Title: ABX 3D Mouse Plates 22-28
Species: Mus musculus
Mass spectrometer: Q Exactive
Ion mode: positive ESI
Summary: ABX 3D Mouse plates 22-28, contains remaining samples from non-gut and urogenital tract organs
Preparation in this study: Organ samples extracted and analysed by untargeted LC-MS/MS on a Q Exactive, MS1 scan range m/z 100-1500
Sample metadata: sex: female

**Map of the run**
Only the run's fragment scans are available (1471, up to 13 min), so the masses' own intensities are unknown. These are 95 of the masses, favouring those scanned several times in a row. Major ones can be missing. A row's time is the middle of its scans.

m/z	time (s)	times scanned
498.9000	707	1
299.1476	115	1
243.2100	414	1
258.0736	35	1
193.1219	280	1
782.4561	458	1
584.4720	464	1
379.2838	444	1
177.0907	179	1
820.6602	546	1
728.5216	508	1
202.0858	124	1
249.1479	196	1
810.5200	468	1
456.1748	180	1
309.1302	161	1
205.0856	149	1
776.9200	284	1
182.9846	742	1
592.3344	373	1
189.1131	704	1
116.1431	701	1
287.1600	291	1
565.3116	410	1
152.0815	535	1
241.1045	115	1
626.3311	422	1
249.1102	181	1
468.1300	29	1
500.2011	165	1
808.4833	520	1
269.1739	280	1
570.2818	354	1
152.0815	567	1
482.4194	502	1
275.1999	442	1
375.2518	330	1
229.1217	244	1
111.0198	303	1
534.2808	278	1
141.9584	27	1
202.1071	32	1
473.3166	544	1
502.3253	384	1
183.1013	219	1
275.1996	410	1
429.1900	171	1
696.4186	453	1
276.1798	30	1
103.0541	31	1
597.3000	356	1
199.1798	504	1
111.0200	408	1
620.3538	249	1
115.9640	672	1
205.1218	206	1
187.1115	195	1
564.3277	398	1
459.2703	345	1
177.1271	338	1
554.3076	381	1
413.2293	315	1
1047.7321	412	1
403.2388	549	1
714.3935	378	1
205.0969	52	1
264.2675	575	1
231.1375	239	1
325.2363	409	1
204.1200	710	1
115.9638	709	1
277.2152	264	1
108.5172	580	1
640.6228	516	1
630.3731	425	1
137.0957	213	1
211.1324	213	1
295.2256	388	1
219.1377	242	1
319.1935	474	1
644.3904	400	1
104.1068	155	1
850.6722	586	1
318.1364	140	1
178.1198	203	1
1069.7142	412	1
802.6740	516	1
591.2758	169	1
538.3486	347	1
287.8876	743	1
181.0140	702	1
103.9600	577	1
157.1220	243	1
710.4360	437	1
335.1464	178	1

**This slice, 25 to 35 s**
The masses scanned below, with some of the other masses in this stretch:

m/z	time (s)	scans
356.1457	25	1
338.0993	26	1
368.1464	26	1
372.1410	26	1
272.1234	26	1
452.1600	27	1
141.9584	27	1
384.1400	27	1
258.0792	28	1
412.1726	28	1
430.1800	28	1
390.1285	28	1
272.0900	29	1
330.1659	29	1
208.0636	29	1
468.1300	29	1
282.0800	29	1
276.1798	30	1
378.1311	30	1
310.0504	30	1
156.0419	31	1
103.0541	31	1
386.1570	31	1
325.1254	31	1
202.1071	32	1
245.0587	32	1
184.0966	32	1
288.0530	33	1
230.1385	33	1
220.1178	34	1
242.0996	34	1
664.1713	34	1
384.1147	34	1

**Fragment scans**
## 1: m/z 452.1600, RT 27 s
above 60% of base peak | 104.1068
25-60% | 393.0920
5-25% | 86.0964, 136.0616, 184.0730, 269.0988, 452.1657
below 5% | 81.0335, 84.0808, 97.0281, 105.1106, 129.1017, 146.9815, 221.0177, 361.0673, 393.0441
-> Small ions: 136.0616 C5H6N5+, 104.1068 C5H14NO+, 86.0964 C5H12N+. Possible markers: 136.0616 (protonated adenine), 104.1068 (choline). No confident formula. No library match.

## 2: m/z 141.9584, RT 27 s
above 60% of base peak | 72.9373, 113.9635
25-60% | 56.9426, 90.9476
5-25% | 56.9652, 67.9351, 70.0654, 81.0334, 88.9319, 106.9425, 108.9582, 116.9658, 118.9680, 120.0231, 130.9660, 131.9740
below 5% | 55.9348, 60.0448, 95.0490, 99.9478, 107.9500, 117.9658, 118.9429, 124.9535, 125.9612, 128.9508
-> Reads as inorganic or metal-containing ion.

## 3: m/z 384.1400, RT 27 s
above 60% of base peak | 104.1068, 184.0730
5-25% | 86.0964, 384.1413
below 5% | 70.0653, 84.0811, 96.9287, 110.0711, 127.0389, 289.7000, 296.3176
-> Tentatively the lipid LPC 6:2;O2 (C14H26NO9P, [M+H]+).
Assigned peaks: 86.0964: C5H12N+; 104.1068: C5H14NO+; 184.0730: C5H15NO4P+; 384.1413: C14H27NO9P+ (precursor)

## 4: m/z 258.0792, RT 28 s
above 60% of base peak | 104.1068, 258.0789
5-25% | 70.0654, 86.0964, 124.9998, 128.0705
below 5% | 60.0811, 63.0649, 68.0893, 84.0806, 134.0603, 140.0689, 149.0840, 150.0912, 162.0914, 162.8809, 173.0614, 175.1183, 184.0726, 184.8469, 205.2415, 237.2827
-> Tentative formulas, best first: C11H16NO4S+ 0.60. If right, neutral C11H15NO4S, [M+H]+. Under C11H16NO4S+: peaks explained: 128.0705 C6H10NO2+, 86.0964 C5H12N+, 70.0654 C4H8N+. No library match.

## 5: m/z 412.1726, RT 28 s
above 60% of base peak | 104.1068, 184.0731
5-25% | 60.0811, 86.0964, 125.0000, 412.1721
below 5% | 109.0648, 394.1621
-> Tentatively the lipid LPC 8:2;O2 (C16H30NO9P, [M+H]+).
Assigned peaks: 60.0811: C3H10N+; 86.0964: C5H12N+; 104.1068: C5H14NO+; 125.0000: C2H6O4P+; 184.0731: C5H15NO4P+; 412.1721: C16H31NO9P+ (precursor)

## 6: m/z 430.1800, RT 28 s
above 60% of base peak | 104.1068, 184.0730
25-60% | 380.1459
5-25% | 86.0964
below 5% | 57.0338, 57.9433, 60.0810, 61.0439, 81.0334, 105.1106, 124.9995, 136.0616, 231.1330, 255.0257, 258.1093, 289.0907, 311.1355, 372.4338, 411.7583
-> Small ions: 104.1068 C5H14NO+, 86.0964 C5H12N+. Possible markers: 104.1068 (choline). No confident formula. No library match.

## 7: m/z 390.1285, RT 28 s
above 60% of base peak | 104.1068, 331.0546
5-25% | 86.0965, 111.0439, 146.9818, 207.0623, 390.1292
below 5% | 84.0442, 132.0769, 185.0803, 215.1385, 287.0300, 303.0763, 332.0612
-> Neutral losses: C3H9N to 331.0546. Small ions: 111.0439 C6H7O2+, 104.1068 C5H14NO+, 86.0965 C5H12N+. Possible markers: 104.1068 (choline), 86.0965 (leucine or isoleucine immonium). No confident formula. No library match.

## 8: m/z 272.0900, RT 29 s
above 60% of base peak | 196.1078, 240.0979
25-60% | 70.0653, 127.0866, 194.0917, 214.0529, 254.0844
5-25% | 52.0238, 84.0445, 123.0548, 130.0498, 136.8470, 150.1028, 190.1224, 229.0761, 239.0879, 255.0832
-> Small ions: 130.0498 C5H8NO3+, 127.0866 C6H11N2O+, 123.0548 C6H7N2O+, 84.0445 C4H6NO+, 70.0653 C4H8N+. Possible markers: 70.0653 (proline immonium). No confident formula. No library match.

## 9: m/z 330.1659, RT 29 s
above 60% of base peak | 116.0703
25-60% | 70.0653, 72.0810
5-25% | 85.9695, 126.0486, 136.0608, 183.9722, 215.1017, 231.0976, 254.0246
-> Likely Val-Asp-Pro, CC(C)C(N)C(=O)NC(CC(=O)O)C(=O)N1CCCC1C(=O)O or a close isomer (C14H23N3O6, [M+H]+). Likely class: Carboxylic acids and derivatives.
Assigned peaks: 70.0653: C4H8N+; 72.0810: C4H10N+; 116.0703: C5H10NO2+; 136.0608: C4H10NO4+; 215.1017: C9H15N2O4+; 231.0976: C9H15N2O5+

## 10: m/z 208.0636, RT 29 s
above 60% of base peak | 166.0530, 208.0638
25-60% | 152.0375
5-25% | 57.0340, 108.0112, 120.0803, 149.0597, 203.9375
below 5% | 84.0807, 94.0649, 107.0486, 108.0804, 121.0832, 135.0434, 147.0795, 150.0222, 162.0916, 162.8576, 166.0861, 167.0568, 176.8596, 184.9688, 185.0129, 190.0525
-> Neutral losses: C2H2O to 166.0530. Tentative formulas, best first: C7H14NO4S+ 0.80. If right, neutral C7H13NO4S, [M+H]+. Under C7H14NO4S+: assigned product ions: 190.0525 C7H12NO3S+, 166.0530 C5H12NO3S+, 152.0375 C4H10NO3S+, 108.0112 C2H6NO2S+, 84.0807 C5H10N+, 57.0340 C3H5O+. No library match.

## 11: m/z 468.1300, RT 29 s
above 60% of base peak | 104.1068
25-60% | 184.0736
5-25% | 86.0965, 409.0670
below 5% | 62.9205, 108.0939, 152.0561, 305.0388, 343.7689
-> Small ions: 104.1068 C5H14NO+, 86.0965 C5H12N+. Possible markers: 104.1068 (choline). No confident formula. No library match.

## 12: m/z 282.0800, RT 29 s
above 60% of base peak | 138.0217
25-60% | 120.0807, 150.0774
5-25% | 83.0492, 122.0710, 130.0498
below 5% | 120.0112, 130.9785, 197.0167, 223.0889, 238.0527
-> Small ions: 150.0774 C6H8N5+, 130.0498 C5H8NO3+, 120.0807 C8H10N+, 83.0492 C5H7O+. Possible markers: 120.0807 (phenylalanine immonium). No confident formula. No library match.

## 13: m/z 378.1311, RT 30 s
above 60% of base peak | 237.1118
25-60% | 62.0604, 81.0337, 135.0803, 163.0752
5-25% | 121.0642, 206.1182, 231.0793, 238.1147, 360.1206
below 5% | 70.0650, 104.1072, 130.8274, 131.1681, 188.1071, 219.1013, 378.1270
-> Neutral losses: C2H8NO4P to 237.1118. Small ions: 135.0803 C9H11O+, 81.0337 C5H5O+, 62.0604 C2H8NO+. Tentative formulas, best first: C14H24N3O7S+ 0.14. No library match.

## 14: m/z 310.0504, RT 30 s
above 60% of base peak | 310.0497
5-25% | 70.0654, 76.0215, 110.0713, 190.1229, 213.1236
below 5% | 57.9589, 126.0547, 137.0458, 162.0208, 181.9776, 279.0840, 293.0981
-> Small ions: 126.0547 C6H8NO2+, 110.0713 C5H8N3+, 70.0654 C4H8N+. Possible markers: 110.0713 (histidine immonium), 70.0654 (proline immonium). No confident formula. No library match.

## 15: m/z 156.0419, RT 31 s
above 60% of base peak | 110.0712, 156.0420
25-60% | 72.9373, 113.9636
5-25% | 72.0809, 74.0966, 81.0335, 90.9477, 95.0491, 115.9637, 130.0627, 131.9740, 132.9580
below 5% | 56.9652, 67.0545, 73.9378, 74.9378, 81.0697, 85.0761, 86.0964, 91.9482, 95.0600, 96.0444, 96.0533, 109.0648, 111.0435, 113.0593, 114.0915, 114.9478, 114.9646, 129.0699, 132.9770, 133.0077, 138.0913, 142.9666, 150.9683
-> Small ions: 95.0491 C6H7O+, 81.0335 C5H5O+, 72.0809 C4H10N+. No confident formula. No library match.

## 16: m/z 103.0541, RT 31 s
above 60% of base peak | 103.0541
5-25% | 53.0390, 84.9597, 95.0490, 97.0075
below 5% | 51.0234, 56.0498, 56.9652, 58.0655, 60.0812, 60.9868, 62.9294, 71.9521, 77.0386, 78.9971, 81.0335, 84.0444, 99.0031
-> The ion is C8H7+. A better scan would help confirm this.

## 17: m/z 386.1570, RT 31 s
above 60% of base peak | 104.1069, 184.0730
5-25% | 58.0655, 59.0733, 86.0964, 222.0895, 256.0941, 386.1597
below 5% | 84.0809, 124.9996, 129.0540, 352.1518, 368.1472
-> Tentatively the lipid LPC 6:1;O2 (C14H28NO9P, [M+H]+).
Assigned peaks: 58.0655: C3H8N+; 86.0964: C5H12N+; 104.1069: C5H14NO+; 184.0730: C5H15NO4P+; 222.0895: C8H17NO4P+; 256.0941: C8H19NO6P+; 386.1597: C14H29NO9P+ (precursor)

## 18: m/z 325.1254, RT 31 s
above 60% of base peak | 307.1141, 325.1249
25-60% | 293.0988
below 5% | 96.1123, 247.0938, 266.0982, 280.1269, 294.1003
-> Ion formula probably C14H22NaO7+. A better scan would help confirm this.
Assigned peaks: 247.0938: C12H16NaO4+; 293.0988: C13H18NaO6+; 307.1141: C14H20NaO6+; 325.1249: C14H22NaO7+ (precursor)

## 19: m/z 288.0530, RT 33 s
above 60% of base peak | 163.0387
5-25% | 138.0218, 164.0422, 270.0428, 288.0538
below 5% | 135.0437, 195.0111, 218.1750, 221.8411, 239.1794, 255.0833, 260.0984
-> Neutral losses: H2O to 270.0428. Tentative formulas, best first: C11H14NO6S+ 0.87. If right, neutral C11H13NO6S, [M+H]+. Under C11H14NO6S+: fragment formulas: 270.0428 C11H12NO5S+, 163.0387 C9H7O3+, 138.0218 C3H8NO3S+, 135.0437 C8H7O2+. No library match.

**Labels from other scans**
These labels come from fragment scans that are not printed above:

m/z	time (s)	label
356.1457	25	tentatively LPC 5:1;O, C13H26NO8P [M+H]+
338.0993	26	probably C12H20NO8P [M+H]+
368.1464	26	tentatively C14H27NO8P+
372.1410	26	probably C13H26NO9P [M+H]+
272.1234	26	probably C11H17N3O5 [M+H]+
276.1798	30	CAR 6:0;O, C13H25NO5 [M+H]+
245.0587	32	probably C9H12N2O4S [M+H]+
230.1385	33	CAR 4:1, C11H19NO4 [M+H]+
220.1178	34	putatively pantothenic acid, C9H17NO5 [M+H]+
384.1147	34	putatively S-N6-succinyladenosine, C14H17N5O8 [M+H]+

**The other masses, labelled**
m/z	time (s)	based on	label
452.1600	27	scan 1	unlabelled
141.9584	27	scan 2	probably an inorganic or metal-containing ion
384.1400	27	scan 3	tentatively LPC 6:2;O2, C14H26NO9P [M+H]+
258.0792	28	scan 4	unlabelled
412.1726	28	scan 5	tentatively LPC 8:2;O2, C16H30NO9P [M+H]+
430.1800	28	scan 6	unlabelled
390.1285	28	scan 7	unlabelled
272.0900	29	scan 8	unlabelled
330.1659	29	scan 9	likely Val-Asp-Pro or an isomer, C14H23N3O6 [M+H]+
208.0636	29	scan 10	unlabelled
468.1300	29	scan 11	unlabelled
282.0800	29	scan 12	unlabelled
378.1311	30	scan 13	unlabelled
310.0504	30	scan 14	unlabelled
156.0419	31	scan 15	unlabelled
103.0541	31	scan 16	probably C8H7+
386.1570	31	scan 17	tentatively LPC 6:1;O2, C14H28NO9P [M+H]+
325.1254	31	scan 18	tentatively C14H22NaO7+
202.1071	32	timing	probably [M+H-H2O]+ of the molecule that gives 220.1178 (putatively pantothenic acid)
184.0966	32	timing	probably [M+H-2H2O]+ of the molecule that gives 220.1178 (putatively pantothenic acid)
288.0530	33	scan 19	unlabelled
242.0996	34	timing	probably [M+Na]+ of the molecule that gives 220.1178 (putatively pantothenic acid)
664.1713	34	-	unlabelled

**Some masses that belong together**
- At 34 s, 4 masses probably come from one molecule, putatively pantothenic acid (C9H17NO5): 220.1178 [M+H]+, 242.0996 [M+Na]+, 202.1071 [M+H-H2O]+ and 184.0966 [M+H-2H2O]+.